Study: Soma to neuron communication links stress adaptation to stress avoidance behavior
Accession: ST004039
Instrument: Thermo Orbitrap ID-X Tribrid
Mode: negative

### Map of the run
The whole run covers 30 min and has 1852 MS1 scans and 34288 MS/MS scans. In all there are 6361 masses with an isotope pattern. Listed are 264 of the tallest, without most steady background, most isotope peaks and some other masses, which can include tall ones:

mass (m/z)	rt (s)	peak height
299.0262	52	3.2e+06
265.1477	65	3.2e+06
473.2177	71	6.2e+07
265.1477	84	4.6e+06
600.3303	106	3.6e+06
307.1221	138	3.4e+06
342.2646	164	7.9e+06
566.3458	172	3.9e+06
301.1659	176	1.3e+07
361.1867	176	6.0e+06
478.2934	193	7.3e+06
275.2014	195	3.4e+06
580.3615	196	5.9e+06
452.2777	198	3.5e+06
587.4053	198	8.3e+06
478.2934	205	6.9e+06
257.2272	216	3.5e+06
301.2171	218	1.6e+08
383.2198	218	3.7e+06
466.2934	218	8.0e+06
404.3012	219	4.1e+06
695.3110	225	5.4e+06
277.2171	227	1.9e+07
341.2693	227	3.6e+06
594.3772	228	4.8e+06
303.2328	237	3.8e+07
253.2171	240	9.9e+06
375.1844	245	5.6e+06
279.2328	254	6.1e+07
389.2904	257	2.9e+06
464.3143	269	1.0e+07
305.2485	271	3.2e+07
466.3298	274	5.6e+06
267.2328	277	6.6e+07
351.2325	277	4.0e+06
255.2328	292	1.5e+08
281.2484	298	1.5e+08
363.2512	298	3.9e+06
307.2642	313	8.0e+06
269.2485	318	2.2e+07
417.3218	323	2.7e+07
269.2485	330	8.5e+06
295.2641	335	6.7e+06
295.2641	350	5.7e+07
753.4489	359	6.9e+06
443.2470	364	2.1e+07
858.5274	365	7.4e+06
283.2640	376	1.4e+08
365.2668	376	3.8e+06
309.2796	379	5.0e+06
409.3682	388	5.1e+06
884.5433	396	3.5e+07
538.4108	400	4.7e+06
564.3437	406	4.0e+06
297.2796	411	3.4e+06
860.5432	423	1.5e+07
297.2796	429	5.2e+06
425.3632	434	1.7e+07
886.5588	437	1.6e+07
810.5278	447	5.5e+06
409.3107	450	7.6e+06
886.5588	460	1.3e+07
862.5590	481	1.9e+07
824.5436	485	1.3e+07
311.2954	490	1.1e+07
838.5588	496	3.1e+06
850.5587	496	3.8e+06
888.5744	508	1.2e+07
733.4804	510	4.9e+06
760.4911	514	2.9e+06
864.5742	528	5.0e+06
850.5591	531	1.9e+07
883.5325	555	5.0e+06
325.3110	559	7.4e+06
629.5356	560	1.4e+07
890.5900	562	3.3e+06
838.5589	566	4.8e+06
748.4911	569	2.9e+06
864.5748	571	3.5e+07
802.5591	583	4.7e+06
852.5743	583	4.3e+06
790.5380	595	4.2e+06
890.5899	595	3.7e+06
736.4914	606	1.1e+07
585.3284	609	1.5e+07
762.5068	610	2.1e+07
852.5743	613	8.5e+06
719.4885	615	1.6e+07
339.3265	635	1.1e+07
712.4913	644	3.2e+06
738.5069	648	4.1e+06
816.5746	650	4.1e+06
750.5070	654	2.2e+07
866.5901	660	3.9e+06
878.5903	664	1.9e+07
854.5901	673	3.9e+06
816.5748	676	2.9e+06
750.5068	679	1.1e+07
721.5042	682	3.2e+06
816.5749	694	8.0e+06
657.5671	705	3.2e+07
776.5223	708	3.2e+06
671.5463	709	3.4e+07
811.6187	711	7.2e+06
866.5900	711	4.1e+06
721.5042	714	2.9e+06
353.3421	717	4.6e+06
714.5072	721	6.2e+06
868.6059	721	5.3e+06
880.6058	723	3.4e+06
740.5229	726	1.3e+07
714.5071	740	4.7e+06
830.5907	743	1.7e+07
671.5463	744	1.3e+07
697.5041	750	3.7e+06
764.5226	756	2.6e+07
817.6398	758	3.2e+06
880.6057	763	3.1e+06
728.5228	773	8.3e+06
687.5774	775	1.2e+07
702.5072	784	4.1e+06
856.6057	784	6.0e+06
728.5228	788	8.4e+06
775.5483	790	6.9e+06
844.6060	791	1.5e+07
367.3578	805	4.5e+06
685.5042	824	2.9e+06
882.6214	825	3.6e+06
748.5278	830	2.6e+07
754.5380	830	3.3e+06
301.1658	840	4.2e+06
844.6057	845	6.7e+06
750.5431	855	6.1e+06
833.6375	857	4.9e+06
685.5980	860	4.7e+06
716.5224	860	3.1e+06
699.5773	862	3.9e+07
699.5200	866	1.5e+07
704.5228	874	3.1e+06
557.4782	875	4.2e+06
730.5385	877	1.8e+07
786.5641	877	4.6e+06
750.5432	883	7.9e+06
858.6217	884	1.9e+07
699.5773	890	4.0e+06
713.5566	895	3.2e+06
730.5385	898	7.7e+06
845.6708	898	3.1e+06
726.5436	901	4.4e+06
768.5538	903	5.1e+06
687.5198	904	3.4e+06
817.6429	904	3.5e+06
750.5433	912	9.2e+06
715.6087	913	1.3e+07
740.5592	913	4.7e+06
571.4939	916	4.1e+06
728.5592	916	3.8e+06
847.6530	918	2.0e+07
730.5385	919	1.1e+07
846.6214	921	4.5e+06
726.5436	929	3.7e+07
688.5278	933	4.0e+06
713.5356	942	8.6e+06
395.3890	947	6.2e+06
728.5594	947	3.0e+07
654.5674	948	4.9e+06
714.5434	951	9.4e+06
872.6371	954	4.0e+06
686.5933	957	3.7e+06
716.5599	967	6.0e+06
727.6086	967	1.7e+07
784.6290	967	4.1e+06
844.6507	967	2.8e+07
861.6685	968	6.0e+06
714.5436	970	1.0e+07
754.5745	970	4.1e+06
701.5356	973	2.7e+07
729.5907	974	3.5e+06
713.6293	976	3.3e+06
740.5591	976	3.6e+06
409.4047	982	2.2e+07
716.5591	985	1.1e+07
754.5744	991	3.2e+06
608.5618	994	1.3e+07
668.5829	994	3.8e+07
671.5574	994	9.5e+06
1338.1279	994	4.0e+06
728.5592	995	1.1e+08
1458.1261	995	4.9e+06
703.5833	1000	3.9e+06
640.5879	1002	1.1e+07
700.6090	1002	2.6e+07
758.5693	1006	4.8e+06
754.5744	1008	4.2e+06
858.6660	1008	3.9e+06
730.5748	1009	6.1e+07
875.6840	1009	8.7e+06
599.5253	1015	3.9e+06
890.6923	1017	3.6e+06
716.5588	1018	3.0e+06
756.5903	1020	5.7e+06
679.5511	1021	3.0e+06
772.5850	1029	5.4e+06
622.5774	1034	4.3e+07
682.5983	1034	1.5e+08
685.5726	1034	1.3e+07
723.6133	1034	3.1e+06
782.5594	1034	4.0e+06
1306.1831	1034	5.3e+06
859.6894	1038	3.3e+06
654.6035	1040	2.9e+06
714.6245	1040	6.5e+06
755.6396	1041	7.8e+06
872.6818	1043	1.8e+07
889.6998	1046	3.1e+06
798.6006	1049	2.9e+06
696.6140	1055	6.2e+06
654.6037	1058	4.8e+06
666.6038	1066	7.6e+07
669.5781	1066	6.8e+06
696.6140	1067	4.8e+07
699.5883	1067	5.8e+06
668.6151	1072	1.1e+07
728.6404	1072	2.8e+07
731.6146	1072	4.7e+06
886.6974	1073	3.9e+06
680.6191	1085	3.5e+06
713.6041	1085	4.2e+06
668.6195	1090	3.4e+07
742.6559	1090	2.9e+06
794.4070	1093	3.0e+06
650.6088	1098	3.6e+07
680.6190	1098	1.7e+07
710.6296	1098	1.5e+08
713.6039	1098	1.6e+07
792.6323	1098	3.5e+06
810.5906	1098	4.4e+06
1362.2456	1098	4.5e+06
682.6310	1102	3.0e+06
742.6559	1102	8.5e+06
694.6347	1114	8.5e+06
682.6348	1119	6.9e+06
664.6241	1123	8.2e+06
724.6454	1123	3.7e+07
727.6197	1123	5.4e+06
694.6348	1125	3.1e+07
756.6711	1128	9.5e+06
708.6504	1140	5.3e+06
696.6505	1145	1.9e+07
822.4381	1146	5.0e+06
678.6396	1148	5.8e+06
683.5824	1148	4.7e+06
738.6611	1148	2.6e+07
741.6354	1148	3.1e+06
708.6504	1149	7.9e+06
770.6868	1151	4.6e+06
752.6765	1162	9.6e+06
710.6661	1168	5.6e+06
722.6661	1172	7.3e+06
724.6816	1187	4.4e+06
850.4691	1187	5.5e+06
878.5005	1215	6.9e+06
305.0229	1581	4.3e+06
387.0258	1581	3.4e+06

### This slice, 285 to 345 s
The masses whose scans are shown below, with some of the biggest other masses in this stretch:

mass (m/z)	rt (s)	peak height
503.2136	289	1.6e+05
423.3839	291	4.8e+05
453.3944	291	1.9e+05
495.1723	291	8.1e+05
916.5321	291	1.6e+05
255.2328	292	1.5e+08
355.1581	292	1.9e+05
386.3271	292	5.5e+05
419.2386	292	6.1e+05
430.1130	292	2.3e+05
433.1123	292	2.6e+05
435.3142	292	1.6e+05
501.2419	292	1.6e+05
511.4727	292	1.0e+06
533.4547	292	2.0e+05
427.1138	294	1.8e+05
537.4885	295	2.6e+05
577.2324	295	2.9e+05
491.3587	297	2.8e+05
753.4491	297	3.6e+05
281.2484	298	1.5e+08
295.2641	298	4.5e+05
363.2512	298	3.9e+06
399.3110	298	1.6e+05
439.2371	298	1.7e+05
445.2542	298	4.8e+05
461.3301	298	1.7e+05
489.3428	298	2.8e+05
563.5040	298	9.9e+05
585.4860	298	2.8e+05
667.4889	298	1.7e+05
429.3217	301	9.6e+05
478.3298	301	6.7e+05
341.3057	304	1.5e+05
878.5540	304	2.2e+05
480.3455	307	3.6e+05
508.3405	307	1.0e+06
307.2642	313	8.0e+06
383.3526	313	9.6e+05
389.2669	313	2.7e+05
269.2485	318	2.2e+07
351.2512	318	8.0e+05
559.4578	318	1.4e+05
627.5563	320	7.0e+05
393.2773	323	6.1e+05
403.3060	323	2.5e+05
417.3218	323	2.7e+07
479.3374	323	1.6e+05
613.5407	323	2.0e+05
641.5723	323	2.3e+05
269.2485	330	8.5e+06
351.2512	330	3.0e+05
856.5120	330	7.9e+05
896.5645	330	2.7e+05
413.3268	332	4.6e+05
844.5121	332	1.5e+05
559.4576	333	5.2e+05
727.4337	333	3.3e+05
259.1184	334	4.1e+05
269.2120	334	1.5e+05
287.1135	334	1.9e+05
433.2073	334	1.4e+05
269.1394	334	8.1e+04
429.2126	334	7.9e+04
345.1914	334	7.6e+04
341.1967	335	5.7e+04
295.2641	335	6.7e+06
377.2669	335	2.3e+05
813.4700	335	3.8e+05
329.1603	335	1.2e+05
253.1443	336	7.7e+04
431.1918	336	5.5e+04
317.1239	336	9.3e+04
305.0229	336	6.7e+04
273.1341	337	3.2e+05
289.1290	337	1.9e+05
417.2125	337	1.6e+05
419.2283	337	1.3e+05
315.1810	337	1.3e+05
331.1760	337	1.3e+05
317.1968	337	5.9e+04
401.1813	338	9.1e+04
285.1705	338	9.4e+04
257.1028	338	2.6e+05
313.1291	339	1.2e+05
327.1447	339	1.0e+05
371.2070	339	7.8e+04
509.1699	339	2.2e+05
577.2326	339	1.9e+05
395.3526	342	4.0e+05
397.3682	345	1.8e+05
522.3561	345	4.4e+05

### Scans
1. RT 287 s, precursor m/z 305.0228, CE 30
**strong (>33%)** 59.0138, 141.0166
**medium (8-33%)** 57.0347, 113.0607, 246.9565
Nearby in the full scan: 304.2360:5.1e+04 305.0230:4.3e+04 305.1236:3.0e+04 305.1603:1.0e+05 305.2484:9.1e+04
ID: Reads as salt cluster ion (C8H12O8Na3-). Estimated probability 0.97. The spectrum may be mixed.

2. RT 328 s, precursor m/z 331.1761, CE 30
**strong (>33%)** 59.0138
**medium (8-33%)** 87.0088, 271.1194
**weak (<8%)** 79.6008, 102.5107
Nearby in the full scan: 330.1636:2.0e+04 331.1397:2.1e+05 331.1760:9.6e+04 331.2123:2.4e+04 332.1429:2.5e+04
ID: Ion formula C16H27O7-; adduct and structure open. Estimated probability 0.98. The spectrum may be mixed.
Peak assignments: 271.1194 C13H19O6- loss of C3H8O; 87.0088 C3H3O3-; 59.0138 C2H3O2-

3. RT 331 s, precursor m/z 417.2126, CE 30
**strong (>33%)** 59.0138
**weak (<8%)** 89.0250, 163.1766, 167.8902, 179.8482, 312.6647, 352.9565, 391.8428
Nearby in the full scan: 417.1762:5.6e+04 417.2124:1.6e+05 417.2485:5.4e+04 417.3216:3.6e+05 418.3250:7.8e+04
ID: Best ion formula, uncertain: C20H33O9-. Estimated probability 0.71. The spectrum may be mixed.
Peak assignments: 59.0138 C2H3O2-

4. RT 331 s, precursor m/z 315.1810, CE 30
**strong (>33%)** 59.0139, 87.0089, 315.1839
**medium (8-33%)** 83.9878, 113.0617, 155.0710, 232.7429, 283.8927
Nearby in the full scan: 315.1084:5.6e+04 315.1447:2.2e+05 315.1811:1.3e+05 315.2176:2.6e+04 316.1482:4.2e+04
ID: Ion formula C16H27O6-; adduct and structure open. Estimated probability 0.99.
Peak assignments: 315.1839 C16H27O6- precursor; 155.0710 C8H11O3-; 113.0617 C6H9O2-; 87.0089 C3H3O3-; 59.0139 C2H3O2-

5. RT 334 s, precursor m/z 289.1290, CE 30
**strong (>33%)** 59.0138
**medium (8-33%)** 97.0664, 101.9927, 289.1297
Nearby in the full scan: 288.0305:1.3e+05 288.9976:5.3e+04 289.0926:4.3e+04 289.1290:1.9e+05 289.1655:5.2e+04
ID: Best ion formula, uncertain: C13H21O7-. Estimated probability 0.87. The spectrum may be mixed.
Peak assignments: 289.1297 C13H21O7- precursor; 97.0664 C6H9O-; 59.0138 C2H3O2-

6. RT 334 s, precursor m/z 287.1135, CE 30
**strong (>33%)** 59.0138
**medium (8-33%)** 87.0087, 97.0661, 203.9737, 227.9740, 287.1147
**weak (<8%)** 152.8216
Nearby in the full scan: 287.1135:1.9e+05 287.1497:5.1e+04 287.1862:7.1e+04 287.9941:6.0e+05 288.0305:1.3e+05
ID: Best ion formula, uncertain: C13H19O7-. Estimated probability 0.56.
Peak assignments: 287.1147 C13H19O7- precursor; 97.0661 C6H9O-; 87.0087 C3H3O3-; 59.0138 C2H3O2-

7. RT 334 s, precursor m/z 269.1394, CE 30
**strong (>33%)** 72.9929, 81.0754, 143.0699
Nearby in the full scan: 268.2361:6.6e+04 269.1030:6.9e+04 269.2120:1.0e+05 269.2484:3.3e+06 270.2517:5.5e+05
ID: Best ion formula, uncertain: C14H21O5-. A better scan would help confirm this. The spectrum may be mixed.

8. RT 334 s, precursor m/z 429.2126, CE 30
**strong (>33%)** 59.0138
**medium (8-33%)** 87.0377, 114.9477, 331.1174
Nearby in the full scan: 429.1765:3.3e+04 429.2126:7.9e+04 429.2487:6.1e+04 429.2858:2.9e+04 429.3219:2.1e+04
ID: Best ion formula, uncertain: C21H33O9-. A better scan would help confirm this. Estimated probability 0.74. The spectrum may be mixed.
Peak assignments: 59.0138 C2H3O2-

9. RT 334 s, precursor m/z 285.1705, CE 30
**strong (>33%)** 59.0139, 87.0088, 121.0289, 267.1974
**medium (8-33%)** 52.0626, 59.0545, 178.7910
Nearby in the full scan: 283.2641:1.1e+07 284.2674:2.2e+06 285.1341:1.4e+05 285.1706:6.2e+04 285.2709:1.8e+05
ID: Best ion formula, uncertain: C15H25O5-. A better scan would help confirm this. Estimated probability 0.90. The spectrum may be mixed.
Peak assignments: 121.0289 C7H5O2-; 87.0088 C3H3O3-; 59.0139 C2H3O2-

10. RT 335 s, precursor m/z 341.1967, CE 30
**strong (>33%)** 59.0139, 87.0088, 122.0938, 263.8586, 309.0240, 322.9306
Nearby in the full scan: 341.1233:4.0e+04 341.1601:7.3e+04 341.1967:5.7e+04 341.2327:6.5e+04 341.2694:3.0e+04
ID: Ion formula C18H29O6-; adduct and structure open. A better scan would help confirm this. The spectrum may be mixed.

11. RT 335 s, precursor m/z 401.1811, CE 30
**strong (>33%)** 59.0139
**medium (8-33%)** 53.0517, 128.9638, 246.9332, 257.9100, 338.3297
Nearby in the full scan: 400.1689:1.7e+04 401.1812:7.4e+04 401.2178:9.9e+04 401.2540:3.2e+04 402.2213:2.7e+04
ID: Best ion formula, uncertain: C19H29O9-. A better scan would help confirm this. Estimated probability 0.88. The spectrum may be mixed.
Peak assignments: 59.0139 C2H3O2-

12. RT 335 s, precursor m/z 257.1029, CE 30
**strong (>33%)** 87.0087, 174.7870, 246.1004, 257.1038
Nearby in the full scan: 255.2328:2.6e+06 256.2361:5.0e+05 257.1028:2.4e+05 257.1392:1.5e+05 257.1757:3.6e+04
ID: Ion formula C12H17O6-; adduct and structure open. A better scan would help confirm this.

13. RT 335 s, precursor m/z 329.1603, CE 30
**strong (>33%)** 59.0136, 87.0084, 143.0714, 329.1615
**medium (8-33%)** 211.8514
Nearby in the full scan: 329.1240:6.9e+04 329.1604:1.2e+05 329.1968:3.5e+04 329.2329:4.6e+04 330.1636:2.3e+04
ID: Best ion formula, uncertain: C16H25O7-. A better scan would help confirm this. Estimated probability 0.81. The spectrum may be mixed.
Peak assignments: 329.1615 C16H25O7- precursor; 143.0714 C7H11O3-; 87.0084 C3H3O3-; 59.0136 C2H3O2-

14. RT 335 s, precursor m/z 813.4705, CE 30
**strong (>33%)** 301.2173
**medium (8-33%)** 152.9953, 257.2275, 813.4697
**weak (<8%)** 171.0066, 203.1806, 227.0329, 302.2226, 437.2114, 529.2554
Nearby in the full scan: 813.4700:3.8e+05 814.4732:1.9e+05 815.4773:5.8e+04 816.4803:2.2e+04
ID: Lipid: PG 20:5_20:5 (C46H71O10P, [M-H]-).
Peak assignments: 813.4697 C46H70O10P- precursor; 529.2554 C26H42O9P-; 301.2173 C20H29O2-; 257.2275 C19H29-; 227.0329 C6H12O7P-; 171.0066 C3H8O6P-; 152.9953 C3H6O5P-

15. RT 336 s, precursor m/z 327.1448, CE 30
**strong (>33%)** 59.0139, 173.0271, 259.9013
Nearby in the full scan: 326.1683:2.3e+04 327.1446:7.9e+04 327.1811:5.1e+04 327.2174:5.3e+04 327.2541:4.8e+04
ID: Best ion formula, uncertain: C16H23O7-. A better scan would help confirm this. Estimated probability 0.83. The spectrum may be mixed.
Peak assignments: 59.0139 C2H3O2-

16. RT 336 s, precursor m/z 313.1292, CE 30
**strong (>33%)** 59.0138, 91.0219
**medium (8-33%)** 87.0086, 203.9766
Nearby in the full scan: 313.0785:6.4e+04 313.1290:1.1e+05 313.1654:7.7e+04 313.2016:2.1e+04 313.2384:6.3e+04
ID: Best ion formula, uncertain: C15H21O7-. Another ion of the same compound would help confirm this. Much of the strong signal is not assigned to this ion. The spectrum may be mixed.

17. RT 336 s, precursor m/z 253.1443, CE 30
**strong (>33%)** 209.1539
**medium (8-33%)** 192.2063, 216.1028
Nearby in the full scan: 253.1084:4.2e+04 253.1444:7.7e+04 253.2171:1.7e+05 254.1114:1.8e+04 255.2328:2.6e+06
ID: Likely formula C14H22O4 ([M-H]-, ion C14H21O4-). Estimated probability 0.87. The spectrum may be mixed.
Candidates for C14H22O4 [M-H]-, with the chance of each: C=C1C(=O)OC(CCCCCCCC)C1C(=O)O, p=26%; 4-methyl-2-octyl-5-oxo-2H-furan-3-carboxylic acid, CCCCCCCCC1OC(=O)C(C)=C1C(=O)O, p=4%; other, p=70%
Peak assignments: 209.1539 C13H21O2- loss of CO2

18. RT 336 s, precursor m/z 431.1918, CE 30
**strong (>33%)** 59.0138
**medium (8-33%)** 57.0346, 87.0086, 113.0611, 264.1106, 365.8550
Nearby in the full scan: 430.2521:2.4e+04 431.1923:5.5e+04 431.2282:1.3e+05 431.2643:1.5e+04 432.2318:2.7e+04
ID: Ion formula C20H31O10-; adduct and structure open. Estimated probability 0.95.
Peak assignments: 113.0611 C6H9O2-; 87.0086 C3H3O3-; 59.0138 C2H3O2-; 57.0346 C3H5O-

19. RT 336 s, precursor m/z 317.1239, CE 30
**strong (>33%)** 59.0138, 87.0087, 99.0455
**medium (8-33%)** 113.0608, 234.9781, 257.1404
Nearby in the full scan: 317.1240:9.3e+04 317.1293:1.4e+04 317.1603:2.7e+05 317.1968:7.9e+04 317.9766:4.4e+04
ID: Ion formula C14H21O8-; adduct and structure open. A better scan would help confirm this. Estimated probability 0.96. The spectrum may be mixed.
Peak assignments: 113.0608 C6H9O2-; 99.0455 C5H7O2-; 87.0087 C3H3O3-; 59.0138 C2H3O2-

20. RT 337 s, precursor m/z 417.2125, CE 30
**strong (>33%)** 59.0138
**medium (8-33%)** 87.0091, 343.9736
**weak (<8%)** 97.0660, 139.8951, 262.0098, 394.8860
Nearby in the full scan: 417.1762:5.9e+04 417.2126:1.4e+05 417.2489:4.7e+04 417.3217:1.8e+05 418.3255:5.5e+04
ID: Ion formula C20H33O9-; adduct and structure open. Estimated probability 0.97.
Peak assignments: 97.0660 C6H9O-; 87.0091 C3H3O3-; 59.0138 C2H3O2-

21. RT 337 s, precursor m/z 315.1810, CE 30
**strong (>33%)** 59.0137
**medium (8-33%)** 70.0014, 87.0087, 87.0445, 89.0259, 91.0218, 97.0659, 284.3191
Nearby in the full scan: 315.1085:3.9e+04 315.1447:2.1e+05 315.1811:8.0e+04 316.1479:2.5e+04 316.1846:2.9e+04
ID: Ion formula C16H27O6-; adduct and structure open. Estimated probability 0.99.
Peak assignments: 97.0659 C6H9O-; 87.0445 C4H7O2-; 87.0087 C3H3O3-; 59.0137 C2H3O2-

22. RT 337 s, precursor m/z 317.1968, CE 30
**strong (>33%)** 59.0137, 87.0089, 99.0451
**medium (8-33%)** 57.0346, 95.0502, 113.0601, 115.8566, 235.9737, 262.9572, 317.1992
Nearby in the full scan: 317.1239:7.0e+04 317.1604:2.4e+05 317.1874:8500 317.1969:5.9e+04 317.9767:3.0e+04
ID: Ion formula C16H29O6-; adduct and structure open. Estimated probability 0.98.
Peak assignments: 317.1992 C16H29O6- precursor; 113.0601 C6H9O2-; 99.0451 C5H7O2-; 95.0502 C6H7O-; 87.0089 C3H3O3-; 59.0137 C2H3O2-; 57.0346 C3H5O-

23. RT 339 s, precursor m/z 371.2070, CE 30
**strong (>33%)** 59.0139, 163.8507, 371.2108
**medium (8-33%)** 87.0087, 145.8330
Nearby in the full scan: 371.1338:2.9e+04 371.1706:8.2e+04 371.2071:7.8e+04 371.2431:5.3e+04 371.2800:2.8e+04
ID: Ion formula C19H31O7-; adduct and structure open. Estimated probability 0.96.
Peak assignments: 371.2108 C19H31O7- precursor; 87.0087 C3H3O3-; 59.0139 C2H3O2-

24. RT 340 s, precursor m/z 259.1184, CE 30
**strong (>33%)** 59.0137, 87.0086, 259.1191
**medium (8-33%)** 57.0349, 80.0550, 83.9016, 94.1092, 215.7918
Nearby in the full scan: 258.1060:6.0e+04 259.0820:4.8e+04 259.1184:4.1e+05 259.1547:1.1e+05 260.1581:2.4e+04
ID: Ion formula C12H19O6-; adduct and structure open. Estimated probability 0.99.
Peak assignments: 259.1191 C12H19O6- precursor; 87.0086 C3H3O3-; 59.0137 C2H3O2-; 57.0349 C3H5O-

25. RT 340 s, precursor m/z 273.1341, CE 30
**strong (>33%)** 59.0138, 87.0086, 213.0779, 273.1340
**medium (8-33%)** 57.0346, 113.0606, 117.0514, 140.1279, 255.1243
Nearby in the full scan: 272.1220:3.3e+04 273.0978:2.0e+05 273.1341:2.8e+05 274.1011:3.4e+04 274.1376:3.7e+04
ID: Ion formula C13H21O6-; adduct and structure open. Estimated probability 0.99.
Peak assignments: 273.1340 C13H21O6- precursor; 255.1243 C13H19O5- loss of H2O; 113.0606 C6H9O2-; 87.0086 C3H3O3-; 59.0138 C2H3O2-; 57.0346 C3H5O-

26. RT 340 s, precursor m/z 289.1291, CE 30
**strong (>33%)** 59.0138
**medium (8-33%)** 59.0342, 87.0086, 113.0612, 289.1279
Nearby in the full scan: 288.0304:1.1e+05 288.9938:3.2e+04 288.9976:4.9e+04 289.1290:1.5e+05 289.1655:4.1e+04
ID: Ion formula C13H21O7-; adduct and structure open. Estimated probability 0.98.
Peak assignments: 289.1279 C13H21O7- precursor; 113.0612 C6H9O2-; 87.0086 C3H3O3-; 59.0138 C2H3O2-

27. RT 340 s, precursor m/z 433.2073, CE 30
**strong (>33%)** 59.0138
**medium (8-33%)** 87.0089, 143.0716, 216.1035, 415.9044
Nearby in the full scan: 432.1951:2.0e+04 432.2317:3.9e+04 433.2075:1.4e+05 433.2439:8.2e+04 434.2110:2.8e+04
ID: Ion formula C20H33O10-; adduct and structure open. Estimated probability 0.96.
Peak assignments: 143.0716 C7H11O3-; 87.0089 C3H3O3-; 59.0138 C2H3O2-

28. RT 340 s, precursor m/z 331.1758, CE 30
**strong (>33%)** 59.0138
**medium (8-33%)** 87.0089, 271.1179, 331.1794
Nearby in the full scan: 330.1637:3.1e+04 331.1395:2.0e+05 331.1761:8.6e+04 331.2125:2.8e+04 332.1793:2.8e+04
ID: Ion formula C16H27O7-; adduct and structure open. Estimated probability 0.98.
Peak assignments: 331.1794 C16H27O7- precursor; 271.1179 C13H19O6- loss of C3H8O; 87.0089 C3H3O3-; 59.0138 C2H3O2-

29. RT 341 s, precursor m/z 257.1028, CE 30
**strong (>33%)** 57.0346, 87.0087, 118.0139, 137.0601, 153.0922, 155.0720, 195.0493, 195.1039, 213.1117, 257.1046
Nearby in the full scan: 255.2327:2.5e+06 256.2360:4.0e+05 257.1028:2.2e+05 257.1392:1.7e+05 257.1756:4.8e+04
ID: Ion formula C12H17O6-; adduct and structure open. Estimated probability 0.99.
Peak assignments: 257.1046 C12H17O6- precursor; 155.0720 C8H11O3-; 153.0922 C9H13O2-; 137.0601 C8H9O2-; 87.0087 C3H3O3-; 57.0346 C3H5O-

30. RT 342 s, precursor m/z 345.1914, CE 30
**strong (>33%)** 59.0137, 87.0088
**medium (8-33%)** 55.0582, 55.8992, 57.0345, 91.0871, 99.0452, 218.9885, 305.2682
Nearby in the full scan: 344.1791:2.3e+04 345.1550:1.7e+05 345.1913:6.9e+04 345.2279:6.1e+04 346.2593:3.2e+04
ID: Ion formula C17H29O7-; adduct and structure open. Estimated probability 0.98.
Peak assignments: 99.0452 C5H7O2-; 87.0088 C3H3O3-; 59.0137 C2H3O2-; 57.0345 C3H5O-

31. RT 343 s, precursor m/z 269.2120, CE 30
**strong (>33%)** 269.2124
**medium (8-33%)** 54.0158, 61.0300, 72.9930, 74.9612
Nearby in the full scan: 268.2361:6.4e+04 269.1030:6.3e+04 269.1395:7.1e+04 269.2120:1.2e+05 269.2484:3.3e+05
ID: Ion formula C16H29O3-; adduct and structure open. Estimated probability 0.93.
Peak assignments: 269.2124 C16H29O3- precursor; 72.9930 C2HO3-; 61.0300 C2H5O2-

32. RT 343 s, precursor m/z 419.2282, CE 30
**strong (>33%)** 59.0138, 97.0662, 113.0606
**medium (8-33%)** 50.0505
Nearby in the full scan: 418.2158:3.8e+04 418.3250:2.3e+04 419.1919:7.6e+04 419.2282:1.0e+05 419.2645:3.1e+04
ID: Ion formula C20H35O9-; adduct and structure open. Estimated probability 0.94.
Peak assignments: 113.0606 C6H9O2-; 97.0662 C6H9O-; 59.0138 C2H3O2-

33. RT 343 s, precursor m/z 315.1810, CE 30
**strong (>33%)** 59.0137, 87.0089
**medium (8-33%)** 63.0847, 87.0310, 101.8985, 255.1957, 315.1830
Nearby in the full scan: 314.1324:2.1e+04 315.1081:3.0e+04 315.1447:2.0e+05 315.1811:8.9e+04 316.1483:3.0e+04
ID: Ion formula C16H27O6-; adduct and structure open. Estimated probability 0.99.
Peak assignments: 315.1830 C16H27O6- precursor; 87.0089 C3H3O3-; 59.0137 C2H3O2-

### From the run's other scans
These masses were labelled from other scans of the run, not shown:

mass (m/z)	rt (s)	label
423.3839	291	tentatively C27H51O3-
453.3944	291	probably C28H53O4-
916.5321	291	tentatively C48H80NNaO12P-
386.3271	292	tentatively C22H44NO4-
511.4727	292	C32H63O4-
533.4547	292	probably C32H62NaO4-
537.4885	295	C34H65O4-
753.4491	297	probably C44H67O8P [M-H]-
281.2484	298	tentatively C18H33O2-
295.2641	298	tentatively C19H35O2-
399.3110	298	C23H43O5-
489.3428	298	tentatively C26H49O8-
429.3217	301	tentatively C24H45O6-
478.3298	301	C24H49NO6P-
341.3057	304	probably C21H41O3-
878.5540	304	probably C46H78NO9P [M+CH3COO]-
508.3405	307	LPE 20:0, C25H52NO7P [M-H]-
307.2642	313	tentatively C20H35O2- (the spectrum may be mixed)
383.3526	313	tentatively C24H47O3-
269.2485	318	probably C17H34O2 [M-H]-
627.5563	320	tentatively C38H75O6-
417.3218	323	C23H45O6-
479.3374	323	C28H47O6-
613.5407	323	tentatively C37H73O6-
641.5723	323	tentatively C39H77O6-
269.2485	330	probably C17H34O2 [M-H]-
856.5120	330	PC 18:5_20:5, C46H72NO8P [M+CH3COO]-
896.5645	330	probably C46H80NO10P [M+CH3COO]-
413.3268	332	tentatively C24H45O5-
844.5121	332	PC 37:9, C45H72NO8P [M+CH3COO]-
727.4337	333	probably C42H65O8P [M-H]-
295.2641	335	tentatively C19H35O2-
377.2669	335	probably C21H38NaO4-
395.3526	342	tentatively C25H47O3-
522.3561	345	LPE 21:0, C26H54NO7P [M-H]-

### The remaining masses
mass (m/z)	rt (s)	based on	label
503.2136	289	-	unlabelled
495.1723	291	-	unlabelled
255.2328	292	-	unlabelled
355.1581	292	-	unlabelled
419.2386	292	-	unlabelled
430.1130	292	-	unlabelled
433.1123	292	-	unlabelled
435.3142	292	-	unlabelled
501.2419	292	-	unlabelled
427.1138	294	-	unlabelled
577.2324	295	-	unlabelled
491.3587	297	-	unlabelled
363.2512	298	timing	probably [M-H+CH3COONa]- of the molecule that gives 281.2484 (tentatively C18H34O2)
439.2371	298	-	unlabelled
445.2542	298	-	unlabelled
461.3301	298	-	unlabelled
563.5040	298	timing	probably [2M-H]- of the molecule that gives 281.2484 (tentatively C18H34O2)
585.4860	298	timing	probably [2M+Na-2H]- of the molecule that gives 281.2484 (tentatively C18H34O2)
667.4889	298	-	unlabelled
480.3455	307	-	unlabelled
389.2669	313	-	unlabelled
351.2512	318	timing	probably [M-H+CH3COONa]- of the molecule that gives 269.2485 (C17H34O2)
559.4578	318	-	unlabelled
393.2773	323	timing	probably [M+Cl]- of the molecule that gives 417.3218 (C21H42O4)
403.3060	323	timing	probably [M+HCOO]- of the molecule that gives 417.3218 (C21H42O4)
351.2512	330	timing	probably [M-H+CH3COONa]- of the molecule that gives 269.2485 (C17H34O2)
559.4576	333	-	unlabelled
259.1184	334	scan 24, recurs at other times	C12H19O6- (perhaps background, or a peak's tail)
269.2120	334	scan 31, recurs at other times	C16H29O3- (perhaps background, or a peak's tail)
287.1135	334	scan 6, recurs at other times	tentatively C13H19O7- (perhaps background, or a peak's tail)
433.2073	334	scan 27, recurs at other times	C20H33O10- (perhaps background, or a peak's tail)
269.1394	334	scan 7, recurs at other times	tentatively C14H21O5- (the spectrum may be mixed) (perhaps background, or a peak's tail)
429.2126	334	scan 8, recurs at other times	tentatively C21H33O9- (the spectrum may be mixed) (perhaps background, or a peak's tail)
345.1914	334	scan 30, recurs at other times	C17H29O7- (perhaps background, or a peak's tail)
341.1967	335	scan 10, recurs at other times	probably C18H29O6- (the spectrum may be mixed) (perhaps background, or a peak's tail)
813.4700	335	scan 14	PG 20:5_20:5 or its isomer BMP, C46H71O10P [M-H]-
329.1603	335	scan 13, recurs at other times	tentatively C16H25O7- (the spectrum may be mixed) (perhaps background, or a peak's tail)
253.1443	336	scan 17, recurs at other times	probably C14H22O4 [M-H]- (the spectrum may be mixed) (perhaps background, or a peak's tail)
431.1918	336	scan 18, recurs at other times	C20H31O10- (perhaps background, or a peak's tail)
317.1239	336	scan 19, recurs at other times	probably C14H21O8- (the spectrum may be mixed) (perhaps background, or a peak's tail)
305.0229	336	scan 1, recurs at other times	probably a salt cluster ion (perhaps background, or a peak's tail)
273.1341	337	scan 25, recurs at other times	C13H21O6- (perhaps background, or a peak's tail)
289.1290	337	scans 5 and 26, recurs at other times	tentatively C13H21O7- (the spectrum may be mixed) (perhaps background, or a peak's tail)
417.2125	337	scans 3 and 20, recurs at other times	tentatively C20H33O9- (the spectrum may be mixed) (perhaps background, or a peak's tail)
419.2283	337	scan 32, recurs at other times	C20H35O9- (perhaps background, or a peak's tail)
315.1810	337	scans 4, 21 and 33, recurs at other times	C16H27O6- (perhaps background, or a peak's tail)
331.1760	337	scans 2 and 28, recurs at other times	C16H27O7- (the spectrum may be mixed) (perhaps background, or a peak's tail)
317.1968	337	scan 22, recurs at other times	C16H29O6- (perhaps background, or a peak's tail)
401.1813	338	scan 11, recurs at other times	tentatively C19H29O9- (the spectrum may be mixed) (perhaps background, or a peak's tail)
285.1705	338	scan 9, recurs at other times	tentatively C15H25O5- (the spectrum may be mixed) (perhaps background, or a peak's tail)
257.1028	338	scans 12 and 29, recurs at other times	probably C12H17O6- (perhaps background, or a peak's tail)
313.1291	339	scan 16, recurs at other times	tentatively C15H21O7- (the spectrum may be mixed) (perhaps background, or a peak's tail)
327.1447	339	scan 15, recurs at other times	tentatively C16H23O7- (the spectrum may be mixed) (perhaps background, or a peak's tail)
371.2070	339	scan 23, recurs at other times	C19H31O7- (perhaps background, or a peak's tail)
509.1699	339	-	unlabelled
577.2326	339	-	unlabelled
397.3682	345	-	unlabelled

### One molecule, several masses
- At 298 s, 4 masses probably come from one molecule, C18H34O2: 281.2484 [M-H]-, 363.2512 [M-H+CH3COONa]-, 563.5040 [2M-H]- and 585.4860 [2M+Na-2H]-.
- At 318 s, 2 masses probably come from one molecule, C17H34O2: 269.2485 [M-H]- and 351.2512 [M-H+CH3COONa]-.
- At 323 s, 3 masses probably come from one molecule, C21H42O4: 417.3218 [M+CH3COO]-, 403.3060 [M+HCOO]- and 393.2773 [M+Cl]-.
- At 330 s, 2 masses probably come from one molecule, C17H34O2: 269.2485 [M-H]- and 351.2512 [M-H+CH3COONa]-.